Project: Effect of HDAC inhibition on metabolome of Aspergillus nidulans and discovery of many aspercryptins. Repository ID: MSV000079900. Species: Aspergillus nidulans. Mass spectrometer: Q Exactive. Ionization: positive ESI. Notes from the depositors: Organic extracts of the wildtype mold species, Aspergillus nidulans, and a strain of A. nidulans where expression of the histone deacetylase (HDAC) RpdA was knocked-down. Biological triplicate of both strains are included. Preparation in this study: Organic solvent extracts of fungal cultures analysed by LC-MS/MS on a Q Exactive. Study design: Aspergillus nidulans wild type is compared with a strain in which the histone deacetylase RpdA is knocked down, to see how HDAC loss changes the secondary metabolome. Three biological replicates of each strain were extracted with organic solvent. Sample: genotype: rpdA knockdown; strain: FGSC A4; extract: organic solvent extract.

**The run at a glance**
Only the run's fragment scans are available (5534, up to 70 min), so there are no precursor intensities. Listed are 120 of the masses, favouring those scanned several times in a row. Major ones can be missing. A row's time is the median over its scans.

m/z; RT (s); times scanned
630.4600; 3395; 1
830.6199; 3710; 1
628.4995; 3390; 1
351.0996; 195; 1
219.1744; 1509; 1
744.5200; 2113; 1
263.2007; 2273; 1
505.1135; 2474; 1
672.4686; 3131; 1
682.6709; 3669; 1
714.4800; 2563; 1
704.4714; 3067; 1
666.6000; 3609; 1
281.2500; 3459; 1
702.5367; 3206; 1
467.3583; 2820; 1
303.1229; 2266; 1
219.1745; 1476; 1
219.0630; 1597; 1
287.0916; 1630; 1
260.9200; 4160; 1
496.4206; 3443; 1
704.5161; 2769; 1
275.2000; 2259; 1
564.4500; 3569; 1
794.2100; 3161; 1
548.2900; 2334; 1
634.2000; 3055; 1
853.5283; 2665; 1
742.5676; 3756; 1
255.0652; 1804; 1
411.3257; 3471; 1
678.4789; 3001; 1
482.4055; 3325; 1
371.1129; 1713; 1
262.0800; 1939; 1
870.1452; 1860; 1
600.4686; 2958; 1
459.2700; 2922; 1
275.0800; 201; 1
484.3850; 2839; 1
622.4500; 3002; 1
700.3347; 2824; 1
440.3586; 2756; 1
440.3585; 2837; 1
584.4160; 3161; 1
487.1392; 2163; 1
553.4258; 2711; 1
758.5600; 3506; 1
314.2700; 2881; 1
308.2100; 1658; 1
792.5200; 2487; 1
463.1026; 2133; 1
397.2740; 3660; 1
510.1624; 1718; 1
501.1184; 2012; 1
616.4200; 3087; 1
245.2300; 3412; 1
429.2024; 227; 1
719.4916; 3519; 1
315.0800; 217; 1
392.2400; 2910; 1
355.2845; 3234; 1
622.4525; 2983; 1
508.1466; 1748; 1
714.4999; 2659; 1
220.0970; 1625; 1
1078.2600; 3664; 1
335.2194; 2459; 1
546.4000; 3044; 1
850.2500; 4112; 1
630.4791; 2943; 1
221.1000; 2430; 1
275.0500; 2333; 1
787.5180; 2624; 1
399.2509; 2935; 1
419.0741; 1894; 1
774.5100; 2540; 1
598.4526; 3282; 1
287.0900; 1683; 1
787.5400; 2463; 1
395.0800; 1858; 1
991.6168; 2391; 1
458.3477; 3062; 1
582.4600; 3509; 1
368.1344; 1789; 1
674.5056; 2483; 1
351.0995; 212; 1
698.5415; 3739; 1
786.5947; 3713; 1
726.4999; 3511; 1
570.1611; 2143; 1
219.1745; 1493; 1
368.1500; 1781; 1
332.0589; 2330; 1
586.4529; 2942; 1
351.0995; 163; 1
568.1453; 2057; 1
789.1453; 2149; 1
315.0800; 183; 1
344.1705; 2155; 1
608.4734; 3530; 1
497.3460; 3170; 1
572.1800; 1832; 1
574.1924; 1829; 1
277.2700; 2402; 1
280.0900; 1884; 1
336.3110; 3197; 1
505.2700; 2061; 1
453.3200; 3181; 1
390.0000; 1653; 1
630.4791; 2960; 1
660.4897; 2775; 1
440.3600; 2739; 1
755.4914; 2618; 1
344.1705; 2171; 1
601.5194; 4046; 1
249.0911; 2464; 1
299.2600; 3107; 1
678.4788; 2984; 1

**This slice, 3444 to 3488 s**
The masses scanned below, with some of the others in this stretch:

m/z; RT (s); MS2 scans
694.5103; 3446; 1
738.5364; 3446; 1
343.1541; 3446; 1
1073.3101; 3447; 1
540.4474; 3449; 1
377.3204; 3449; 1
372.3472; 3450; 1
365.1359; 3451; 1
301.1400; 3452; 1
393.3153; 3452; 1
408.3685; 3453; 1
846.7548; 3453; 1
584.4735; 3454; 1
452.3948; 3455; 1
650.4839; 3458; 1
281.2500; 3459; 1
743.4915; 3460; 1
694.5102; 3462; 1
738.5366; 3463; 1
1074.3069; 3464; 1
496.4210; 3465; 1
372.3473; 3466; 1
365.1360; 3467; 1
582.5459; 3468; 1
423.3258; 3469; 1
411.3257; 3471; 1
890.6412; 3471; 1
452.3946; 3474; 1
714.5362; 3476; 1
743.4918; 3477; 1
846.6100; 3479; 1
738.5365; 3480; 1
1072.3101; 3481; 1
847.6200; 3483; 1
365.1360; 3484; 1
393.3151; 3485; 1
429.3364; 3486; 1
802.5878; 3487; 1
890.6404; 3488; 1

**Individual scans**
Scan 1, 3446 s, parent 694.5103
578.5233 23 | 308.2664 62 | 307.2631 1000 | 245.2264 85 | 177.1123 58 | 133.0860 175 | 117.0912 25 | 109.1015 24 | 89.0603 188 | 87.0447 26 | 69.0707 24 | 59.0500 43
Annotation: Likely formula C36H68O11 ([M+NH4]+, ion C36H72NO11+).
Peak assignments: m/z 59.0500 C3H7O+; m/z 89.0603 C4H9O2+; m/z 133.0860 C6H13O3+; m/z 177.1123 C8H17O4+; m/z 245.2264 C18H29+; m/z 307.2631 C20H35O2+
Possible structures for C36H68O11 [M+NH4]+ (probability): CCCCCC=CCC=CCCCCCCCC(=O)OCCOCCOCCOCCOCCOCCOCCOCCOCCO (in silico): 20%; none of these: 80%

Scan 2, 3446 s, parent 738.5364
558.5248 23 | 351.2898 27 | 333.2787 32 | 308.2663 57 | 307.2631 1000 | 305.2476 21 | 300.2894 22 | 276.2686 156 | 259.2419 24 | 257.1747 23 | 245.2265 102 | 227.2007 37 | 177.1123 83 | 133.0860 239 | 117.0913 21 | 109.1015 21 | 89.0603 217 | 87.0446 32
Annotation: Likely CCCCCC=CCC=CCCCCCCCC(=O)OCCOCCOCCOCCOCCOCCOCCOCCOCCOCCO or a close isomer (C38H72O12, [M+NH4]+).
Peak assignments: m/z 89.0603 C4H9O2+; m/z 133.0860 C6H13O3+; m/z 177.1123 C8H17O4+; m/z 245.2265 C18H29+; m/z 276.2686 C19H34N+; m/z 307.2631 C20H35O2+

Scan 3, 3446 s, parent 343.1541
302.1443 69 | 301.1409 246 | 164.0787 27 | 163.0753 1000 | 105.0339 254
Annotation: Likely Di(propylene glycol) dibenzoate, CC(COCC(C)OC(=O)c1ccccc1)OC(=O)c1ccccc1 or a close isomer (C20H22O5, [M+H]+). Class: Benzene and substituted derivatives.
Peak assignments: m/z 105.0339 C7H5O+; m/z 163.0753 C10H11O2+
Possible structures for C20H22O5 [M+H]+ (probability): Di(propylene glycol) dibenzoate, CC(COCC(C)OC(=O)c1ccccc1)OC(=O)c1ccccc1: 34%; 2-(2-benzoyloxypropoxy)propyl benzoate, CC(COC(=O)c1ccccc1)OCC(C)OC(=O)c1ccccc1: 9%; 3-(3-benzoyloxypropoxy)propyl benzoate, O=C(OCCCOCCCOC(=O)c1ccccc1)c1ccccc1: 8%; 2-(1-benzoyloxypropan-2-yloxy)propyl benzoate, CC(COC(=O)c1ccccc1)OC(C)COC(=O)c1ccccc1: 8%; none of these: 41%

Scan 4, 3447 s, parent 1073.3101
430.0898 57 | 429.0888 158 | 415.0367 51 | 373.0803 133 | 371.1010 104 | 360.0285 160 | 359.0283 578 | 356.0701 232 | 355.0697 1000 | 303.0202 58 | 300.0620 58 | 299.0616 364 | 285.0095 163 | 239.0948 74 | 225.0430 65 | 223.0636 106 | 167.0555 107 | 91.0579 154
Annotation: Likely siloxane background ion.

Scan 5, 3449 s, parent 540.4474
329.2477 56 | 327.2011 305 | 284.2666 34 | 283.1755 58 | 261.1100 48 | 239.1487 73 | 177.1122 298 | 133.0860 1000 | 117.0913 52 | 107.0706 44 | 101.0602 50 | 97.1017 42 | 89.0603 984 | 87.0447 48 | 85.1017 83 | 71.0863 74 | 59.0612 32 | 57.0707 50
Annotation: [M+NH4]+ of C28H58O8; a weak lead is CCCCCCCCCCCCCCOCCOCCOCCOCCOCCOCCOCCO or something close to it. Class: Organooxygen compounds.
Peak assignments: m/z 57.0707 C4H9+; m/z 71.0863 C5H11+; m/z 85.1017 C6H13+; m/z 87.0447 C4H7O2+; m/z 97.1017 C7H13+; m/z 101.0602 C5H9O2+; m/z 107.0706 C4H11O3+; m/z 117.0913 C6H13O2+; m/z 239.1487 C10H23O6+; m/z 283.1755 C12H27O7+; m/z 327.2011 C14H31O8+

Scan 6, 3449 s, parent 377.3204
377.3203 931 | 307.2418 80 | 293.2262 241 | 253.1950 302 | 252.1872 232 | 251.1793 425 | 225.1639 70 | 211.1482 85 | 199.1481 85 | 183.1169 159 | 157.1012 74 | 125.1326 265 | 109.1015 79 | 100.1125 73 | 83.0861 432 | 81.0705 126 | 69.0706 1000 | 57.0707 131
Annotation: The ion is C28H41+.
Peak assignments: m/z 57.0707 C4H9+; m/z 69.0706 C5H9+; m/z 81.0705 C6H9+; m/z 83.0861 C6H11+; m/z 109.1015 C8H13+; m/z 125.1326 C9H17+; m/z 157.1012 C12H13+; m/z 183.1169 C14H15+; m/z 199.1481 C15H19+; m/z 211.1482 C16H19+; m/z 225.1639 C17H21+; m/z 251.1793 C19H23+; m/z 252.1872 C19H24+•; m/z 253.1950 C19H25+; m/z 293.2262 C22H29+ (C6H12 lost); m/z 307.2418 C23H31+ (C5H10 lost); m/z 377.3203 C28H41+ (precursor)

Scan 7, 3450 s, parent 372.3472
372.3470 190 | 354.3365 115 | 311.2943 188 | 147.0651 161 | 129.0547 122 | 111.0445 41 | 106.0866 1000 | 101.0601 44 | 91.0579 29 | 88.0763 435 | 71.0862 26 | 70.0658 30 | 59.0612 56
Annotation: Likely N,N-bis(2-hydroxyethyl)octadecanamide, CCCCCCCCCCCCCCCCCC(=O)N(CCO)CCO or a close isomer (C22H45NO3, [M+H]+). Class: Fatty Acyls.
Peak assignments: m/z 88.0763 C4H10NO+; m/z 101.0601 C5H9O2+; m/z 106.0866 C4H12NO2+; m/z 111.0445 C6H7O2+; m/z 129.0547 C6H9O3+; m/z 311.2943 C20H39O2+ (C2H7NO lost); m/z 354.3365 C22H44NO2+ (H2O lost); m/z 372.3470 C22H46NO3+ (precursor)

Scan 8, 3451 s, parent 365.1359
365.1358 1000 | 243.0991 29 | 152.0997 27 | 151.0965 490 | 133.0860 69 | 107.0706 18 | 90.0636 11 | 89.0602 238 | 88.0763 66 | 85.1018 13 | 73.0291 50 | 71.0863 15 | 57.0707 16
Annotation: Tentatively Di(propylene glycol) dibenzoate, CC(COCC(C)OC(=O)c1ccccc1)OC(=O)c1ccccc1 (C20H22O5, [M+Na]+). Class: Benzene and substituted derivatives. This ion alone may not settle the call.
Peak assignments: m/z 73.0291 C3H5O2+; m/z 151.0965 C6H15O4+; m/z 243.0991 C13H16NaO3+; m/z 365.1358 C20H22NaO5+ (precursor)

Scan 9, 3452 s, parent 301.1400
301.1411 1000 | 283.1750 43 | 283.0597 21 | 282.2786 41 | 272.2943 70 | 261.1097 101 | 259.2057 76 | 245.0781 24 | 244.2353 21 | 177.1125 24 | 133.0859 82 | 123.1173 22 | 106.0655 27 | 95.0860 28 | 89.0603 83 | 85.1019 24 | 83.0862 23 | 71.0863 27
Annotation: Tentative composition C13H21N2O6+. The call may need more than this one scan.
Peak assignments: m/z 71.0863 C5H11+; m/z 83.0862 C6H11+; m/z 85.1019 C6H13+; m/z 89.0603 C4H9O2+; m/z 95.0860 C7H11+; m/z 106.0655 C7H8N+; m/z 123.1173 C9H15+; m/z 133.0859 C6H13O3+; m/z 177.1125 C8H17O4+; m/z 245.0781 C9H13N2O6+ (C4H8 lost); m/z 261.1097 C10H17N2O6+ (C3H4 lost); m/z 301.1411 C13H21N2O6+ (precursor)

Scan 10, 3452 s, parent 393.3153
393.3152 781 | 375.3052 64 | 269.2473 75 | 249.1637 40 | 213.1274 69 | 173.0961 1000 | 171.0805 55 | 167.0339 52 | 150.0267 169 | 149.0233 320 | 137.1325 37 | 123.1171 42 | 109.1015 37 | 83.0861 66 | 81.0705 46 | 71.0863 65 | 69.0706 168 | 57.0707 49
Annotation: Tentative composition C28H41O+.
Peak assignments: m/z 57.0707 C4H9+; m/z 69.0706 C5H9+; m/z 71.0863 C5H11+; m/z 81.0705 C6H9+; m/z 83.0861 C6H11+; m/z 123.1171 C9H15+; m/z 171.0805 C12H11O+; m/z 173.0961 C12H13O+; m/z 213.1274 C15H17O+; m/z 249.1637 C19H21+; m/z 375.3052 C28H39+ (H2O lost); m/z 393.3152 C28H41O+ (precursor)

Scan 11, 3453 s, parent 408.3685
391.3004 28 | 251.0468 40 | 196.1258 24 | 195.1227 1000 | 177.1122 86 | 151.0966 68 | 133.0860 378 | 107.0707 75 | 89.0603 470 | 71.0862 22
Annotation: [M+NH4]+ of C22H46O5; a weak lead is 2-[2-[2-(2-tetradecoxyethoxy)ethoxy]ethoxy]ethanol, CCCCCCCCCCCCCCOCCOCCOCCOCCO or something close to it. Class: Organooxygen compounds.
Peak assignments: m/z 107.0707 C4H11O3+; m/z 151.0966 C6H15O4+; m/z 195.1227 C8H19O5+

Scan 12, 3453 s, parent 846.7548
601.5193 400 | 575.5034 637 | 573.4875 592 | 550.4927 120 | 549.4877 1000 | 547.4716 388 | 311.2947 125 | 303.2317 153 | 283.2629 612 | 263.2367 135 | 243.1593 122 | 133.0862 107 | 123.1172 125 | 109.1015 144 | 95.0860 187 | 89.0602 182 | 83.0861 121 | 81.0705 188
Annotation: [M+NH4]+ of TG 50:3, C53H96O6 (rule-based lipid annotation). Only the total of carbons and double bonds is known.
Peak assignments: m/z 81.0705 C6H9+; m/z 83.0861 C6H11+; m/z 95.0860 C7H11+; m/z 109.1015 C8H13+; m/z 123.1172 C9H15+; m/z 243.1593 C13H23O4+; m/z 263.2367 C18H31O+; m/z 283.2629 C18H35O2+; m/z 303.2317 C20H31O2+; m/z 311.2947 C20H39O2+; m/z 547.4716 C35H63O4+; m/z 549.4877 C35H65O4+; m/z 573.4875 C37H65O4+; m/z 575.5034 C37H67O4+; m/z 601.5193 C39H69O4+

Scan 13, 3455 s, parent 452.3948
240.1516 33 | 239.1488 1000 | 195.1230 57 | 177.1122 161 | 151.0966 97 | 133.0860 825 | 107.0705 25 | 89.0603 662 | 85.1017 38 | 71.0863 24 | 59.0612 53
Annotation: Likely CCCCCCCCCCCCCCOCCOCCOCCOCCOCCO or a close isomer (C24H50O6, [M+NH4]+).
Peak assignments: m/z 151.0966 C6H15O4+; m/z 195.1230 C8H19O5+; m/z 239.1488 C10H23O6+

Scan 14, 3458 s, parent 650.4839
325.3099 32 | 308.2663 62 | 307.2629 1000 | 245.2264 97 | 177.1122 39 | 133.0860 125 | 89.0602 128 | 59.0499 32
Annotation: Likely formula C34H64O10 ([M+NH4]+, ion C34H68NO10+). Class: Fatty Acyls.
Peak assignments: m/z 245.2264 C18H29+; m/z 307.2629 C20H35O2+
Possible structures for C34H64O10 [M+NH4]+ (probability): CCCCCC=CCC=CCCCCCCCC(=O)OCCOCCOCCOCCOCCOCCOCCOCCO (in silico): 19%; none of these: 81%

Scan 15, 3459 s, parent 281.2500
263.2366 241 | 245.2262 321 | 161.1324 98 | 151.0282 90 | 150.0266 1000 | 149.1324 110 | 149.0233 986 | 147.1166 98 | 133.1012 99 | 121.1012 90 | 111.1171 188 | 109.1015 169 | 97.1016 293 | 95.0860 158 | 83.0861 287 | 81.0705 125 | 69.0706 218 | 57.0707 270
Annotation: Fragments with one fitting formula: 83.0861 C6H11+, 81.0705 C6H9+, 69.0706 C5H9+, 57.0707 C4H9+.

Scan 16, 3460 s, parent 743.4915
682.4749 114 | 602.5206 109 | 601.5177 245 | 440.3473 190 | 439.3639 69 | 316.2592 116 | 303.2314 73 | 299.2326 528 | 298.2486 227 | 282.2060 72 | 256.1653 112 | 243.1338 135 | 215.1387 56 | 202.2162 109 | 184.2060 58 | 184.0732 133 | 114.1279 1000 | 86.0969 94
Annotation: Tentative composition C38H72NaO12+. This ion alone may not settle the call.

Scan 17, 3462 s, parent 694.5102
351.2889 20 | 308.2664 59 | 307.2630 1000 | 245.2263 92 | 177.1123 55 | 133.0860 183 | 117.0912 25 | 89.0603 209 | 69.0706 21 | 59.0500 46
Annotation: Likely formula C36H68O11 ([M+NH4]+, ion C36H72NO11+). Class: Fatty Acyls.
Peak assignments: m/z 59.0500 C3H7O+; m/z 89.0603 C4H9O2+; m/z 133.0860 C6H13O3+; m/z 177.1123 C8H17O4+; m/z 245.2263 C18H29+; m/z 307.2630 C20H35O2+
Possible structures for C36H68O11 [M+NH4]+ (probability): CCCCCC=CCC=CCCCCCCCC(=O)OCCOCCOCCOCCOCCOCCOCCOCCOCCO (in silico): 20%; none of these: 80%

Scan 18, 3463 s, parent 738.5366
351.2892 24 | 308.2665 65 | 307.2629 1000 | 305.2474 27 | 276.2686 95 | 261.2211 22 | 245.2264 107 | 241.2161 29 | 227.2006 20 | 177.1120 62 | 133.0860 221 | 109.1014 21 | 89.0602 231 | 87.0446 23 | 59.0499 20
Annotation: Likely CCCCCC=CCC=CCCCCCCCC(=O)OCCOCCOCCOCCOCCOCCOCCOCCOCCOCCO or a close isomer (C38H72O12, [M+NH4]+).
Peak assignments: m/z 89.0602 C4H9O2+; m/z 133.0860 C6H13O3+; m/z 177.1120 C8H17O4+; m/z 245.2264 C18H29+; m/z 276.2686 C19H34N+; m/z 307.2629 C20H35O2+

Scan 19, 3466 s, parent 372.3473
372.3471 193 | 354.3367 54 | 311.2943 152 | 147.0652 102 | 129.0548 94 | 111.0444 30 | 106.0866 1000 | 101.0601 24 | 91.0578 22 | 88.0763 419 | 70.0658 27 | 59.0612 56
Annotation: Likely N,N-bis(2-hydroxyethyl)octadecanamide, CCCCCCCCCCCCCCCCCC(=O)N(CCO)CCO or a close isomer (C22H45NO3, [M+H]+). Class: Fatty Acyls.
Peak assignments: m/z 88.0763 C4H10NO+; m/z 106.0866 C4H12NO2+; m/z 129.0548 C6H9O3+; m/z 311.2943 C20H39O2+ (C2H7NO lost); m/z 354.3367 C22H44NO2+ (H2O lost); m/z 372.3471 C22H46NO3+ (precursor)

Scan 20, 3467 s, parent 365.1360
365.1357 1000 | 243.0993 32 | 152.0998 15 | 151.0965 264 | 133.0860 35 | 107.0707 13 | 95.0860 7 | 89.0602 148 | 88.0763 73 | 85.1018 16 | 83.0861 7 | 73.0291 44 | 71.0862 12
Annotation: Tentatively Di(propylene glycol) dibenzoate, CC(COCC(C)OC(=O)c1ccccc1)OC(=O)c1ccccc1 (C20H22O5, [M+Na]+). This ion alone may not settle the call.
Peak assignments: m/z 71.0862 C5H11+; m/z 73.0291 C3H5O2+; m/z 85.1018 C6H13+; m/z 107.0707 C4H11O3+; m/z 151.0965 C6H15O4+; m/z 243.0993 C13H16NaO3+; m/z 365.1357 C20H22NaO5+ (precursor)

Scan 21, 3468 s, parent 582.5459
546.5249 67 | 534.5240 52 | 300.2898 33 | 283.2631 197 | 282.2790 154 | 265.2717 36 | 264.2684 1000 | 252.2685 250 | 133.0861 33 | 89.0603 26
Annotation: Probably Cer 36:1;O3, C36H71NO4, as [M+H]+.
Peak assignments: m/z 252.2685 C17H34N+; m/z 264.2684 C18H34N+; m/z 282.2790 C18H36NO+; m/z 283.2631 C18H35O2+; m/z 534.5240 C35H68NO2+ (CH4O2 lost); m/z 546.5249 C36H68NO2+ (2 H2O lost)

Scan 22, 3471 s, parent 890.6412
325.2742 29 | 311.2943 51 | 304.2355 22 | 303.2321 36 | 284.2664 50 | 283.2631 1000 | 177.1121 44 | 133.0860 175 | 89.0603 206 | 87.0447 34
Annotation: Likely CCCCCCCCCCCCCCCC(=O)OCCOCCOCCOCCOCCOCCOCCOCCOCCOCCOCCOCCOCCOCCO or a close isomer (C44H88O16, [M+NH4]+).
Peak assignments: m/z 89.0603 C4H9O2+; m/z 133.0860 C6H13O3+; m/z 177.1121 C8H17O4+; m/z 283.2631 C18H35O2+; m/z 311.2943 C20H39O2+

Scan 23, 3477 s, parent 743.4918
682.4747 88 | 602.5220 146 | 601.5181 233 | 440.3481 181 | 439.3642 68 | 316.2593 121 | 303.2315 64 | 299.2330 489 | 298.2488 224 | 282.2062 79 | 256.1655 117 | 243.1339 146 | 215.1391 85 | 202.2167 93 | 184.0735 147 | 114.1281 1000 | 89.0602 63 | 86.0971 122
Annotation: Fragments with one fitting formula: 114.1281 C7H16N+, 89.0602 C4H9O2+, 86.0971 C5H12N+.

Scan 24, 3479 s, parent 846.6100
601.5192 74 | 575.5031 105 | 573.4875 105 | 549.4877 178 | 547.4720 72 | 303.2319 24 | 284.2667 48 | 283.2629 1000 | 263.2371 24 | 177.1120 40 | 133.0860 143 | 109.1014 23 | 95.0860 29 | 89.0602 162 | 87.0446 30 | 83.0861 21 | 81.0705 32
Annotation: Likely CCCCCCCCCCCCCCCC(=O)OCCOCCOCCOCCOCCOCCOCCOCCOCCOCCOCCOCCOCCO or a close isomer (C42H84O15, [M+NH4]+).
Peak assignments: m/z 89.0602 C4H9O2+; m/z 133.0860 C6H13O3+; m/z 177.1120 C8H17O4+; m/z 283.2629 C18H35O2+

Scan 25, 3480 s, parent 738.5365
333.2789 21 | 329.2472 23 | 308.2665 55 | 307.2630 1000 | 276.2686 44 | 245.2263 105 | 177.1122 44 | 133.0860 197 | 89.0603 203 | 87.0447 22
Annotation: Likely CCCCCC=CCC=CCCCCCCCC(=O)OCCOCCOCCOCCOCCOCCOCCOCCOCCOCCO or a close isomer (C38H72O12, [M+NH4]+).
Peak assignments: m/z 89.0603 C4H9O2+; m/z 133.0860 C6H13O3+; m/z 177.1122 C8H17O4+; m/z 245.2263 C18H29+; m/z 276.2686 C19H34N+; m/z 307.2630 C20H35O2+

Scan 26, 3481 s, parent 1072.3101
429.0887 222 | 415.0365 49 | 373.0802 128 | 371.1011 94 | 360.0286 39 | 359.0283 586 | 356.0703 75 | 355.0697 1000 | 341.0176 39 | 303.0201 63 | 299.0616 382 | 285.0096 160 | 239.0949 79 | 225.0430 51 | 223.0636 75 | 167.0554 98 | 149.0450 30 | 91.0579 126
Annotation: Likely siloxane background ion.

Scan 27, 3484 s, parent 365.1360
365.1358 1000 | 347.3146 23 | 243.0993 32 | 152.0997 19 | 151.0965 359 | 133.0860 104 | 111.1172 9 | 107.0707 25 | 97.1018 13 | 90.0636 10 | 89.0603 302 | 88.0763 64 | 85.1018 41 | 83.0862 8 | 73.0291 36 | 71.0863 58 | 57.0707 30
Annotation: Tentative composition C20H22NaO5+.
Peak assignments: m/z 57.0707 C4H9+; m/z 71.0863 C5H11+; m/z 73.0291 C3H5O2+; m/z 85.1018 C6H13+; m/z 107.0707 C4H11O3+; m/z 151.0965 C6H15O4+; m/z 243.0993 C13H16NaO3+; m/z 365.1358 C20H22NaO5+ (precursor)

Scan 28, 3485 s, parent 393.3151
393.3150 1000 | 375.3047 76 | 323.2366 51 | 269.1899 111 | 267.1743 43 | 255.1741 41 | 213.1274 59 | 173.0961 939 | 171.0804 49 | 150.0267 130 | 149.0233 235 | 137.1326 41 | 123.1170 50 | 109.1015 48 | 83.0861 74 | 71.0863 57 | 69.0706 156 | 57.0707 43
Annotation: Tentative composition C28H41O+.
Peak assignments: m/z 57.0707 C4H9+; m/z 69.0706 C5H9+; m/z 71.0863 C5H11+; m/z 83.0861 C6H11+; m/z 109.1015 C8H13+; m/z 123.1170 C9H15+; m/z 137.1326 C10H17+; m/z 171.0804 C12H11O+; m/z 173.0961 C12H13O+; m/z 213.1274 C15H17O+; m/z 255.1741 C18H23O+; m/z 267.1743 C19H23O+; m/z 269.1899 C19H25O+; m/z 323.2366 C23H31O+ (C5H10 lost); m/z 375.3047 C28H39+ (H2O lost); m/z 393.3150 C28H41O+ (precursor)

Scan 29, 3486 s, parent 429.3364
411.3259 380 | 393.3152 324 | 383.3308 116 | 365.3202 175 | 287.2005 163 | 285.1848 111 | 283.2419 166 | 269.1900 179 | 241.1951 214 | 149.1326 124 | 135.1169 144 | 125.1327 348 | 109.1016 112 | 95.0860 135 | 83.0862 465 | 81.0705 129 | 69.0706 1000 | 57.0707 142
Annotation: The ion is C28H45O3+.
Peak assignments: m/z 57.0707 C4H9+; m/z 69.0706 C5H9+; m/z 81.0705 C6H9+; m/z 83.0862 C6H11+; m/z 95.0860 C7H11+; m/z 109.1016 C8H13+; m/z 125.1327 C9H17+; m/z 135.1169 C10H15+; m/z 149.1326 C11H17+; m/z 241.1951 C18H25+; m/z 269.1900 C19H25O+; m/z 283.2419 C21H31+; m/z 285.1848 C19H25O2+; m/z 287.2005 C19H27O2+; m/z 365.3202 C27H41+ (CH2O2 + H2O lost); m/z 383.3308 C27H43O+ (CH2O2 lost); m/z 393.3152 C28H41O+ (2 H2O lost); m/z 411.3259 C28H43O2+ (H2O lost)
Possible structures for C28H44O3 [M+H]+ (probability): Ergosterol peroxide, CC(C)C(C)C=CC(C)C1CCC2C1(C)CCC1C23C=CC2(CC(O)CCC12C)OO3: 6%; 3beta,5alpha-dihydroxyergosta-7,22-dien-6-one, CC(C)C(C)C=CC(C)C1CCC2C3=CC(=O)C4(O)CC(O)CCC4(C)C3CCC21C: 5%; none of these: 89%

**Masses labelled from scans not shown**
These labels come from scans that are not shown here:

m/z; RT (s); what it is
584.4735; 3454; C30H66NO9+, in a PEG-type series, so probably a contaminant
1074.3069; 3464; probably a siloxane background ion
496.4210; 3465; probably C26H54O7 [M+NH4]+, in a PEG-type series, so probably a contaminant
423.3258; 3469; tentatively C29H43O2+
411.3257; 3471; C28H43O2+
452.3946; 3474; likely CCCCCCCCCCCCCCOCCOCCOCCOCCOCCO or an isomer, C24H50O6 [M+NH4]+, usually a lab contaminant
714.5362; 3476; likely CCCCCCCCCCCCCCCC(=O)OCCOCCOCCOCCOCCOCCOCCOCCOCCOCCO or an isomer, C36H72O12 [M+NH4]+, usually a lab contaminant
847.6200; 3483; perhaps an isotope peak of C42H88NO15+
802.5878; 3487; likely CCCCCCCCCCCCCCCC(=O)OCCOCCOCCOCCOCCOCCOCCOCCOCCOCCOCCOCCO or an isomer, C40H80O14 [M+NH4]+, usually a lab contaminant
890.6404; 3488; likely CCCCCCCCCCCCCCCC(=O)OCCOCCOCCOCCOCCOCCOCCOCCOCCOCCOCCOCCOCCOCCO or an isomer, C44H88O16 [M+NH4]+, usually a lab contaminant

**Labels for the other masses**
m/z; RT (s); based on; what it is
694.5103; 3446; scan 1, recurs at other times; probably C36H68O11 [M+NH4]+ (perhaps background, or a peak's tail)
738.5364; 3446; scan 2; likely CCCCCC=CCC=CCCCCCCCC(=O)OCCOCCOCCOCCOCCOCCOCCOCCOCCOCCO or an isomer, C38H72O12 [M+NH4]+, usually a lab contaminant
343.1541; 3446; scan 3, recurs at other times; likely Di(propylene glycol) dibenzoate or an isomer, C20H22O5 [M+H]+, usually a lab contaminant (perhaps background, or a peak's tail)
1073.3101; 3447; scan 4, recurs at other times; probably a siloxane background ion (perhaps background, or a peak's tail)
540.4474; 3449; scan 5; tentatively CCCCCCCCCCCCCCOCCOCCOCCOCCOCCOCCOCCO or an isomer, C28H58O8 [M+NH4]+, usually a lab contaminant
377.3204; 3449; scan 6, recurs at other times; C28H41+ (perhaps background, or a peak's tail)
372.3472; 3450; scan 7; likely N,N-bis(2-hydroxyethyl)octadecanamide or an isomer, C22H45NO3 [M+H]+, usually a lab contaminant
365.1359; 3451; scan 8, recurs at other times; tentatively Di(propylene glycol) dibenzoate, C20H22O5 [M+Na]+, usually a lab contaminant (perhaps background, or a peak's tail)
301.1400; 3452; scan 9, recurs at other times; tentatively C13H21N2O6+ (perhaps background, or a peak's tail)
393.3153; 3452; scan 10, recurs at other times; tentatively C28H41O+ (perhaps background, or a peak's tail)
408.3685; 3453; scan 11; tentatively 2-[2-[2-(2-tetradecoxyethoxy)ethoxy]ethoxy]ethanol or an isomer, C22H46O5 [M+NH4]+, usually a lab contaminant
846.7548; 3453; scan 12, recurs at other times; TG 50:3, C53H96O6 [M+NH4]+ (perhaps background, or a peak's tail)
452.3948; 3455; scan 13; likely CCCCCCCCCCCCCCOCCOCCOCCOCCOCCO or an isomer, C24H50O6 [M+NH4]+, usually a lab contaminant
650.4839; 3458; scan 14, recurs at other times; probably C34H64O10 [M+NH4]+ (perhaps background, or a peak's tail)
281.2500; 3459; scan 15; unknown
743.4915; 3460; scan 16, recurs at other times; tentatively C38H72NaO12+ (perhaps background, or a peak's tail)
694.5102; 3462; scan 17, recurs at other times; probably C36H68O11 [M+NH4]+ (perhaps background, or a peak's tail)
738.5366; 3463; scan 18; likely CCCCCC=CCC=CCCCCCCCC(=O)OCCOCCOCCOCCOCCOCCOCCOCCOCCOCCO or an isomer, C38H72O12 [M+NH4]+, usually a lab contaminant
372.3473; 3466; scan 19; likely N,N-bis(2-hydroxyethyl)octadecanamide or an isomer, C22H45NO3 [M+H]+, usually a lab contaminant
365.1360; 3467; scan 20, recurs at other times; tentatively Di(propylene glycol) dibenzoate, C20H22O5 [M+Na]+, usually a lab contaminant (perhaps background, or a peak's tail)
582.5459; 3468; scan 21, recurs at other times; likely Cer 36:1;O3, C36H71NO4 [M+H]+ (perhaps background, or a peak's tail)
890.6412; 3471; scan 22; likely CCCCCCCCCCCCCCCC(=O)OCCOCCOCCOCCOCCOCCOCCOCCOCCOCCOCCOCCOCCOCCO or an isomer, C44H88O16 [M+NH4]+, usually a lab contaminant
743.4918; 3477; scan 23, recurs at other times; unknown (perhaps background, or a peak's tail)
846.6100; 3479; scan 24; likely CCCCCCCCCCCCCCCC(=O)OCCOCCOCCOCCOCCOCCOCCOCCOCCOCCOCCOCCOCCO or an isomer, C42H84O15 [M+NH4]+, usually a lab contaminant
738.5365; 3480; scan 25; likely CCCCCC=CCC=CCCCCCCCC(=O)OCCOCCOCCOCCOCCOCCOCCOCCOCCOCCO or an isomer, C38H72O12 [M+NH4]+, usually a lab contaminant
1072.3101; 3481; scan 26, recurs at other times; probably a siloxane background ion (perhaps background, or a peak's tail)
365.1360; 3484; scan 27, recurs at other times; tentatively C20H22NaO5+ (perhaps background, or a peak's tail)
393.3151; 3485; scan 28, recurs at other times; tentatively C28H41O+ (perhaps background, or a peak's tail)
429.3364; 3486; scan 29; C28H45O3+